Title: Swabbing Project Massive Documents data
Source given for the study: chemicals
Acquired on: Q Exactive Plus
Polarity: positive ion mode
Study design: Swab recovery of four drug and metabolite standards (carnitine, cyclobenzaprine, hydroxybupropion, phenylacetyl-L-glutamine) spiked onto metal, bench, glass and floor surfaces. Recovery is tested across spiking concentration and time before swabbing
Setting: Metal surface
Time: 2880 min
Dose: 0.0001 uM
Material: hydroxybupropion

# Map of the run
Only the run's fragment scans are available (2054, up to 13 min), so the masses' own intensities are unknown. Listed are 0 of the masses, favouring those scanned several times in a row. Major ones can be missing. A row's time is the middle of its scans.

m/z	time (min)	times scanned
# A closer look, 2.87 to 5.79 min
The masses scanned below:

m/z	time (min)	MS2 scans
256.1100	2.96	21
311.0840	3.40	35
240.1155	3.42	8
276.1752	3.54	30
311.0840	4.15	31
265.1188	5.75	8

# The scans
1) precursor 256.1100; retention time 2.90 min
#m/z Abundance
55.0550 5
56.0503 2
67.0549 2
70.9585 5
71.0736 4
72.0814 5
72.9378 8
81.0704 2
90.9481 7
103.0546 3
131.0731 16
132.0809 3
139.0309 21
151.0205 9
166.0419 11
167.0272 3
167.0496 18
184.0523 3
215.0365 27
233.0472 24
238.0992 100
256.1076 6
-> Formula C13H18ClNO2, ion [M+H]+. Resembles Radafaxine (CC1NC(C)(C)COC1(O)c1cccc(Cl)c1) but not peak for peak; possibly an isomer.
Peak assignments: m/z 55.0550 C4H7+; m/z 56.0503 C3H6N+; m/z 72.0814 C4H10N+; m/z 103.0546 C8H7+; m/z 131.0731 C9H9N+•; m/z 132.0809 C9H10N+; m/z 139.0309 C8H8Cl+; m/z 166.0419 C9H9ClN+ (loss of C4H10O2); m/z 167.0272 C9H8ClO+ (loss of C4H11NO); m/z 167.0496 C9H10ClN+•; m/z 184.0523 C9H11ClNO+ (loss of C4H8O); m/z 238.0992 C13H17ClNO+ (loss of H2O); m/z 256.1076 C13H19ClNO2+ precursor

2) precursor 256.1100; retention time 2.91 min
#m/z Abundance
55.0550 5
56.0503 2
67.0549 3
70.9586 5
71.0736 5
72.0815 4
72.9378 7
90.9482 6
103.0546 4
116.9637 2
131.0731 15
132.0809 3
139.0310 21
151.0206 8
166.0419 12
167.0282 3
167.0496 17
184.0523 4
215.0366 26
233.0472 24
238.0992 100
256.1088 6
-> C13H18ClNO2, [M+H]+: Radafaxine or an isomer (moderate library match). CC1NC(C)(C)COC1(O)c1cccc(Cl)c1.
Peak assignments: m/z 55.0550 C4H7+; m/z 56.0503 C3H6N+; m/z 72.0815 C4H10N+; m/z 103.0546 C8H7+; m/z 131.0731 C9H9N+•; m/z 132.0809 C9H10N+; m/z 139.0310 C8H8Cl+; m/z 166.0419 C9H9ClN+ (loss of C4H10O2); m/z 167.0496 C9H10ClN+•; m/z 184.0523 C9H11ClNO+ (loss of C4H8O); m/z 238.0992 C13H17ClNO+ (loss of H2O); m/z 256.1088 C13H19ClNO2+ precursor

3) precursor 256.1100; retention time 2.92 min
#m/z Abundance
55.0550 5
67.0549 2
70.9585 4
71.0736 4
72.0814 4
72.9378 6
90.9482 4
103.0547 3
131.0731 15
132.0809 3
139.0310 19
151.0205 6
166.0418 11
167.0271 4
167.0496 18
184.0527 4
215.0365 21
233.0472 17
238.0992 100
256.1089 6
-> Formula C13H18ClNO2, ion [M+H]+. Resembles Radafaxine (CC1NC(C)(C)COC1(O)c1cccc(Cl)c1) but not peak for peak; possibly an isomer.
Peak assignments: m/z 55.0550 C4H7+; m/z 72.0814 C4H10N+; m/z 103.0547 C8H7+; m/z 131.0731 C9H9N+•; m/z 132.0809 C9H10N+; m/z 139.0310 C8H8Cl+; m/z 166.0418 C9H9ClN+ (loss of C4H10O2); m/z 167.0271 C9H8ClO+ (loss of C4H11NO); m/z 167.0496 C9H10ClN+•; m/z 184.0527 C9H11ClNO+ (loss of C4H8O); m/z 238.0992 C13H17ClNO+ (loss of H2O); m/z 256.1089 C13H19ClNO2+ precursor

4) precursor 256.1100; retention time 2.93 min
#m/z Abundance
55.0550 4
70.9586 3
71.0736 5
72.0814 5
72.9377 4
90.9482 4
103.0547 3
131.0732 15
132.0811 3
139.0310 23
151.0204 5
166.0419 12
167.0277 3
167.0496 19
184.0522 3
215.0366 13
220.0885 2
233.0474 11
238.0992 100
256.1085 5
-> C13H18ClNO2, seen as [M+H]+. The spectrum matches Radafaxine, CC1NC(C)(C)COC1(O)c1cccc(Cl)c1 (MSI level 2).
Peak assignments: m/z 55.0550 C4H7+; m/z 72.0814 C4H10N+; m/z 103.0547 C8H7+; m/z 131.0732 C9H9N+•; m/z 132.0811 C9H10N+; m/z 139.0310 C8H8Cl+; m/z 166.0419 C9H9ClN+ (loss of C4H10O2); m/z 167.0496 C9H10ClN+•; m/z 184.0522 C9H11ClNO+ (loss of C4H8O); m/z 220.0885 C13H15ClN+ (loss of 2 H2O); m/z 238.0992 C13H17ClNO+ (loss of H2O); m/z 256.1085 C13H19ClNO2+ precursor

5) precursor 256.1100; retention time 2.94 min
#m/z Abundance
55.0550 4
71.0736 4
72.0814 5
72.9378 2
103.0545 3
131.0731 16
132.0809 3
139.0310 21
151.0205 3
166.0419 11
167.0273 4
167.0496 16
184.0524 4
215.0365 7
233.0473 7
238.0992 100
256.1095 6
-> Neutral formula C13H18ClNO2 ([M+H]+); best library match Radafaxine, SMILES c1(Cl)cccc(C2(O)OCC(C)(C)NC2C)c1.
Peak assignments: m/z 55.0550 C4H7+; m/z 72.0814 C4H10N+; m/z 103.0545 C8H7+; m/z 131.0731 C9H9N+•; m/z 132.0809 C9H10N+; m/z 139.0310 C8H8Cl+; m/z 166.0419 C9H9ClN+ (loss of C4H10O2); m/z 167.0496 C9H10ClN+•; m/z 184.0524 C9H11ClNO+ (loss of C4H8O); m/z 238.0992 C13H17ClNO+ (loss of H2O); m/z 256.1095 C13H19ClNO2+ precursor

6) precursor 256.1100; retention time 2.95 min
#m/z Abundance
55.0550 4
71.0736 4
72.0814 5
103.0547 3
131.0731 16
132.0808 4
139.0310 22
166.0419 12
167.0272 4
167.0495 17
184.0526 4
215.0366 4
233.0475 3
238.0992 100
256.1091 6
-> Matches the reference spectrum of Radafaxine. Formula C13H18ClNO2, ion [M+H]+, structure CC1NC(C)(C)COC1(O)c1cccc(Cl)c1.
Peak assignments: m/z 55.0550 C4H7+; m/z 72.0814 C4H10N+; m/z 103.0547 C8H7+; m/z 131.0731 C9H9N+•; m/z 132.0808 C9H10N+; m/z 139.0310 C8H8Cl+; m/z 166.0419 C9H9ClN+ (loss of C4H10O2); m/z 167.0272 C9H8ClO+ (loss of C4H11NO); m/z 167.0495 C9H10ClN+•; m/z 184.0526 C9H11ClNO+ (loss of C4H8O); m/z 238.0992 C13H17ClNO+ (loss of H2O); m/z 256.1091 C13H19ClNO2+ precursor

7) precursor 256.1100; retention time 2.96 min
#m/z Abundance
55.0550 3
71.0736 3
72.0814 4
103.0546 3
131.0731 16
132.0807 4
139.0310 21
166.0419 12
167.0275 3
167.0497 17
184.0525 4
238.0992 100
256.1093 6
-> Neutral formula C13H18ClNO2 ([M+H]+); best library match Radafaxine, SMILES CC1NC(C)(C)COC1(O)c1cccc(Cl)c1.
Peak assignments: m/z 55.0550 C4H7+; m/z 72.0814 C4H10N+; m/z 103.0546 C8H7+; m/z 131.0731 C9H9N+•; m/z 132.0807 C9H10N+; m/z 139.0310 C8H8Cl+; m/z 166.0419 C9H9ClN+ (loss of C4H10O2); m/z 167.0497 C9H10ClN+•; m/z 184.0525 C9H11ClNO+ (loss of C4H8O); m/z 238.0992 C13H17ClNO+ (loss of H2O); m/z 256.1093 C13H19ClNO2+ precursor

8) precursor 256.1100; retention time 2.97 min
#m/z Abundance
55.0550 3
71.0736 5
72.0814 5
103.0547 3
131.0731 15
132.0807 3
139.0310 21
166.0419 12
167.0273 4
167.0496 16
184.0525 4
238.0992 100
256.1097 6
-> Neutral formula C13H18ClNO2 ([M+H]+); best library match Radafaxine, SMILES CC1NC(C)(C)COC1(O)c1cccc(Cl)c1.
Peak assignments: m/z 55.0550 C4H7+; m/z 72.0814 C4H10N+; m/z 103.0547 C8H7+; m/z 131.0731 C9H9N+•; m/z 132.0807 C9H10N+; m/z 139.0310 C8H8Cl+; m/z 166.0419 C9H9ClN+ (loss of C4H10O2); m/z 167.0496 C9H10ClN+•; m/z 184.0525 C9H11ClNO+ (loss of C4H8O); m/z 238.0992 C13H17ClNO+ (loss of H2O); m/z 256.1097 C13H19ClNO2+ precursor

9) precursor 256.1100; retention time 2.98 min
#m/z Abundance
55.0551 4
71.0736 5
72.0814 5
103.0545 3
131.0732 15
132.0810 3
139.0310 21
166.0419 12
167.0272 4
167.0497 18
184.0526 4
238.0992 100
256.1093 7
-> Neutral formula C13H18ClNO2 ([M+H]+); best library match Radafaxine, SMILES CC1NC(C)(C)COC1(O)c1cccc(Cl)c1.
Peak assignments: m/z 55.0551 C4H7+; m/z 72.0814 C4H10N+; m/z 103.0545 C8H7+; m/z 131.0732 C9H9N+•; m/z 132.0810 C9H10N+; m/z 139.0310 C8H8Cl+; m/z 166.0419 C9H9ClN+ (loss of C4H10O2); m/z 167.0272 C9H8ClO+ (loss of C4H11NO); m/z 167.0497 C9H10ClN+•; m/z 184.0526 C9H11ClNO+ (loss of C4H8O); m/z 238.0992 C13H17ClNO+ (loss of H2O); m/z 256.1093 C13H19ClNO2+ precursor

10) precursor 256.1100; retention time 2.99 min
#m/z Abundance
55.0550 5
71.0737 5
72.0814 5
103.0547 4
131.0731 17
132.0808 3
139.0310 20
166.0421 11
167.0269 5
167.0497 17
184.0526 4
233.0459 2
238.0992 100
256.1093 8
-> [M+H]+, C13H18ClNO2, CC1NC(C)(C)COC1(O)c1cccc(Cl)c1, Radafaxine [level 2].
Peak assignments: m/z 55.0550 C4H7+; m/z 72.0814 C4H10N+; m/z 103.0547 C8H7+; m/z 131.0731 C9H9N+•; m/z 132.0808 C9H10N+; m/z 139.0310 C8H8Cl+; m/z 166.0421 C9H9ClN+ (loss of C4H10O2); m/z 167.0269 C9H8ClO+ (loss of C4H11NO); m/z 167.0497 C9H10ClN+•; m/z 184.0526 C9H11ClNO+ (loss of C4H8O); m/z 238.0992 C13H17ClNO+ (loss of H2O); m/z 256.1093 C13H19ClNO2+ precursor

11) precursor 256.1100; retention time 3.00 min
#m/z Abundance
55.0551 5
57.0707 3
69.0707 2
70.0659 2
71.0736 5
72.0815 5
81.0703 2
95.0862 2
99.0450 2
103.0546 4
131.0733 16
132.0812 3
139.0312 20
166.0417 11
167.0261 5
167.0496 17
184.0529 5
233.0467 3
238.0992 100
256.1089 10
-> Level 2: Radafaxine | C13H18ClNO2 | [M+H]+ | CC1NC(C)(C)COC1(O)c1cccc(Cl)c1.
Peak assignments: m/z 55.0551 C4H7+; m/z 70.0659 C4H8N+; m/z 72.0815 C4H10N+; m/z 103.0546 C8H7+; m/z 131.0733 C9H9N+•; m/z 132.0812 C9H10N+; m/z 139.0312 C8H8Cl+; m/z 166.0417 C9H9ClN+ (loss of C4H10O2); m/z 167.0261 C9H8ClO+ (loss of C4H11NO); m/z 167.0496 C9H10ClN+•; m/z 184.0529 C9H11ClNO+ (loss of C4H8O); m/z 238.0992 C13H17ClNO+ (loss of H2O); m/z 256.1089 C13H19ClNO2+ precursor

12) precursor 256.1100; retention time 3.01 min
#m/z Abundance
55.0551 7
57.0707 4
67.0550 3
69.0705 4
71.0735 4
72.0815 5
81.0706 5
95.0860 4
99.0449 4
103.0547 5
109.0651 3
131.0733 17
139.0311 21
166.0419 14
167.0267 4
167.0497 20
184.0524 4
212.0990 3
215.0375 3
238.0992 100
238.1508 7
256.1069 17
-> [M+H]+ of C13H18ClNO2. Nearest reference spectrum Radafaxine, CC1NC(C)(C)COC1(O)c1cccc(Cl)c1; the fit is partial, so an isomer is as likely.
Peak assignments: m/z 55.0551 C4H7+; m/z 72.0815 C4H10N+; m/z 103.0547 C8H7+; m/z 131.0733 C9H9N+•; m/z 139.0311 C8H8Cl+; m/z 166.0419 C9H9ClN+ (loss of C4H10O2); m/z 167.0267 C9H8ClO+ (loss of C4H11NO); m/z 167.0497 C9H10ClN+•; m/z 184.0524 C9H11ClNO+ (loss of C4H8O); m/z 238.0992 C13H17ClNO+ (loss of H2O)

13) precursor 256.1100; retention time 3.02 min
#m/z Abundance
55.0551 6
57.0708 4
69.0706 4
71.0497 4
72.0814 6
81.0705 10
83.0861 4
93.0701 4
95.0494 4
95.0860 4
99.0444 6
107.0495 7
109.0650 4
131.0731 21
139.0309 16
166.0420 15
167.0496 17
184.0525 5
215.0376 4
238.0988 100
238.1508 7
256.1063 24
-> Tentative: Radafaxine (C13H18ClNO2, [M+H]+), CC1NC(C)(C)COC1(O)c1cccc(Cl)c1, or a close isomer. Could also be hydroxybupropion (CC(NC(C)(C)CO)C(=O)c1cccc(Cl)c1).
Peak assignments: m/z 55.0551 C4H7+; m/z 72.0814 C4H10N+; m/z 131.0731 C9H9N+•; m/z 139.0309 C8H8Cl+; m/z 166.0420 C9H9ClN+ (loss of C4H10O2); m/z 167.0496 C9H10ClN+•; m/z 184.0525 C9H11ClNO+ (loss of C4H8O); m/z 238.0988 C13H17ClNO+ (loss of H2O)

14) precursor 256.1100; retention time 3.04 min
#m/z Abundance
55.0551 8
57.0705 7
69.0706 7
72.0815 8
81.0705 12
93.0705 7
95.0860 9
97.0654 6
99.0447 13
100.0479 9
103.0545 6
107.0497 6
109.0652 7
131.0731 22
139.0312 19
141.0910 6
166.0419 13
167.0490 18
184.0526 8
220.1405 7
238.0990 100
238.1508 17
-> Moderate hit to Radafaxine, CC1NC(C)(C)COC1(O)c1cccc(Cl)c1; C13H18ClNO2 as [M+H]+. The formula is firmer than the structure.
Peak assignments: m/z 55.0551 C4H7+; m/z 72.0815 C4H10N+; m/z 103.0545 C8H7+; m/z 131.0731 C9H9N+•; m/z 139.0312 C8H8Cl+; m/z 166.0419 C9H9ClN+ (loss of C4H10O2); m/z 167.0490 C9H10ClN+•; m/z 184.0526 C9H11ClNO+ (loss of C4H8O); m/z 238.0990 C13H17ClNO+ (loss of H2O)

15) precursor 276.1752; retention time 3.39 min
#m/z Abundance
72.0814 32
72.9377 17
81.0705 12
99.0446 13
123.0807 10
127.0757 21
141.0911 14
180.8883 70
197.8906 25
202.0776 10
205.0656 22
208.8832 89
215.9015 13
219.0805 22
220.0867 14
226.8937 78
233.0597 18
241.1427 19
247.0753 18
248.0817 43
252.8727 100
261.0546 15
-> Best ion formula, uncertain: C20H22N+. Some main peaks are unassigned, so the spectrum may be mixed.

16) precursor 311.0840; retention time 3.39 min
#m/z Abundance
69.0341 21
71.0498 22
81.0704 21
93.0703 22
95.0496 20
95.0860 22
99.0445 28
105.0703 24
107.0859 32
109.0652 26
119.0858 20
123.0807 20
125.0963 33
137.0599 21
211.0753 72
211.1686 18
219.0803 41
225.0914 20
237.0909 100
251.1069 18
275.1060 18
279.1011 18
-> Losses from the precursor: HCl to 275.1060. By mass alone: 119.0858 C9H11+, 107.0859 C8H11+, 105.0703 C8H9+, 95.0860 C7H11+, 93.0703 C7H9+, 81.0704 C6H9+, 71.0498 C4H7O+, 69.0341 C4H5O+. Tentative formulas, best first: C18H16O3P+ 0.48; C19H16ClO2+ 0.45.

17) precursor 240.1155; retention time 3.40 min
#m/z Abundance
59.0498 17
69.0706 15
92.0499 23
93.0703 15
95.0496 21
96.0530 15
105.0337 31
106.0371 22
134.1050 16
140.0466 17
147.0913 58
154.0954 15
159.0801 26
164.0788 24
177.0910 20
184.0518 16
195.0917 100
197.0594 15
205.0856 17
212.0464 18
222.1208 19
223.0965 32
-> Losses from the precursor: C4H8 to 184.0518. By mass alone: 147.0913 C9H11N2+, 93.0703 C7H9+, 92.0499 C6H6N+, 69.0706 C5H9+, 59.0498 C3H7O+.

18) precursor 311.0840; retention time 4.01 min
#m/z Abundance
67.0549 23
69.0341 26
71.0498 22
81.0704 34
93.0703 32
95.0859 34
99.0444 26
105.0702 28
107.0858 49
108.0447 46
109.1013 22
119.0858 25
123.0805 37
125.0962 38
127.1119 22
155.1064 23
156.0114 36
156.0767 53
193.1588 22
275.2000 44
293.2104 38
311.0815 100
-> Sulfadimethoxine, COc1cc(NS(=O)(=O)c2ccc(N)cc2)nc(OC)n1 or a close isomer (C12H14N4O4S, [M+H]+). Estimated probability 0.95. Class: Benzene and substituted derivatives.
Ranked candidates for C12H14N4O4S [M+H]+: Sulfadimethoxine, COc1cc(NS(=O)(=O)c2ccc(N)cc2)nc(OC)n1 (0.43); Sulfadoxine, COc1ncnc(NS(=O)(=O)c2ccc(N)cc2)c1OC (0.09); sulphamoprine, COc1cc(OC)nc(NS(=O)(=O)c2ccc(N)cc2)n1 (0.07); none of these (0.41)
Peak assignments: m/z 67.0549 C5H7+; m/z 69.0341 C4H5O+; m/z 71.0498 C4H7O+; m/z 81.0704 C6H9+; m/z 93.0703 C7H9+; m/z 95.0859 C7H11+; m/z 99.0444 C5H7O2+; m/z 105.0702 C8H9+; m/z 107.0858 C8H11+; m/z 108.0447 C6H6NO+; m/z 109.1013 C8H13+; m/z 119.0858 C9H11+; m/z 123.0805 C8H11O+; m/z 125.0962 C8H13O+; m/z 155.1064 C9H15O2+; m/z 156.0114 C6H6NO2S+; m/z 156.0767 C6H10N3O2+; m/z 311.0815 C12H15N4O4S+ precursor

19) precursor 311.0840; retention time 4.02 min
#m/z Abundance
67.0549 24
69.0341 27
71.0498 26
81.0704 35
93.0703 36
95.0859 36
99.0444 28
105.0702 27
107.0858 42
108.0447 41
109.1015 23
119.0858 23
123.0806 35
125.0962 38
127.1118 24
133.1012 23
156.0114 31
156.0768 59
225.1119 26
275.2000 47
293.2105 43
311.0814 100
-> Sulfadimethoxine, COc1cc(NS(=O)(=O)c2ccc(N)cc2)nc(OC)n1 or a close isomer (C12H14N4O4S, [M+H]+). Estimated probability 0.95.
Ranked candidates for C12H14N4O4S [M+H]+: Sulfadimethoxine, COc1cc(NS(=O)(=O)c2ccc(N)cc2)nc(OC)n1 (0.43); Sulfadoxine, COc1ncnc(NS(=O)(=O)c2ccc(N)cc2)c1OC (0.09); sulphamoprine, COc1cc(OC)nc(NS(=O)(=O)c2ccc(N)cc2)n1 (0.07); none of these (0.41)
Peak assignments: m/z 67.0549 C5H7+; m/z 69.0341 C4H5O+; m/z 71.0498 C4H7O+; m/z 81.0704 C6H9+; m/z 93.0703 C7H9+; m/z 95.0859 C7H11+; m/z 99.0444 C5H7O2+; m/z 105.0702 C8H9+; m/z 107.0858 C8H11+; m/z 108.0447 C6H6NO+; m/z 109.1015 C8H13+; m/z 119.0858 C9H11+; m/z 123.0806 C8H11O+; m/z 125.0962 C8H13O+; m/z 133.1012 C10H13+; m/z 156.0114 C6H6NO2S+; m/z 156.0768 C6H10N3O2+; m/z 225.1119 C10H15N3O3+•; m/z 311.0814 C12H15N4O4S+ precursor

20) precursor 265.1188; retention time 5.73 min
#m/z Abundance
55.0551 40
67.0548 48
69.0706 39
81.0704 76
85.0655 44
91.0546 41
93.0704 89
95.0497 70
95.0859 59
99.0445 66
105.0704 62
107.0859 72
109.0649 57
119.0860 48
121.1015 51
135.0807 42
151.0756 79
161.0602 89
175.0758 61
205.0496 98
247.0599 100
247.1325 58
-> Best ion formula, uncertain: C13H17N2O4+. This scan alone may not settle the call. Estimated probability 0.84.
Ranked candidates for C13H16N2O4 [M+H]+: Phenylacetylglutamine, NC(=O)CCC(NC(=O)Cc1ccccc1)C(=O)O (0.18); none of these (0.82)
Peak assignments: m/z 55.0551 C4H7+; m/z 67.0548 C5H7+; m/z 69.0706 C5H9+; m/z 81.0704 C6H9+; m/z 85.0655 C5H9O+; m/z 91.0546 C7H7+; m/z 93.0704 C7H9+; m/z 95.0497 C6H7O+; m/z 95.0859 C7H11+; m/z 99.0445 C5H7O2+; m/z 105.0704 C8H9+; m/z 107.0859 C8H11+; m/z 109.0649 C7H9O+; m/z 119.0860 C9H11+; m/z 121.1015 C9H13+; m/z 135.0807 C9H11O+; m/z 151.0756 C9H11O2+; m/z 161.0602 C10H9O2+; m/z 175.0758 C11H11O2+ (loss of C2H6N2O2); m/z 205.0496 C11H9O4+ (loss of C2H8N2)

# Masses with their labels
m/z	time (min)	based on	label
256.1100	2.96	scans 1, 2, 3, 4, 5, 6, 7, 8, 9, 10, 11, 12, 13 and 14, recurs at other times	putatively Radafaxine, C13H18ClNO2 [M+H]+ (perhaps background, or a peak's tail)
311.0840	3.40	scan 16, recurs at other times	not assigned (perhaps background, or a peak's tail)
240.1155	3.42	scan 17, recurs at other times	not assigned (perhaps background, or a peak's tail)
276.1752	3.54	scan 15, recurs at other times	tentatively C20H22N+ (the spectrum may be mixed) (perhaps background, or a peak's tail)
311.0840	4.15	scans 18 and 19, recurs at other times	Sulfadimethoxine or an isomer, C12H14N4O4S [M+H]+, often an added standard (perhaps background, or a peak's tail)
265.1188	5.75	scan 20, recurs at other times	tentatively C13H17N2O4+ (perhaps background, or a peak's tail)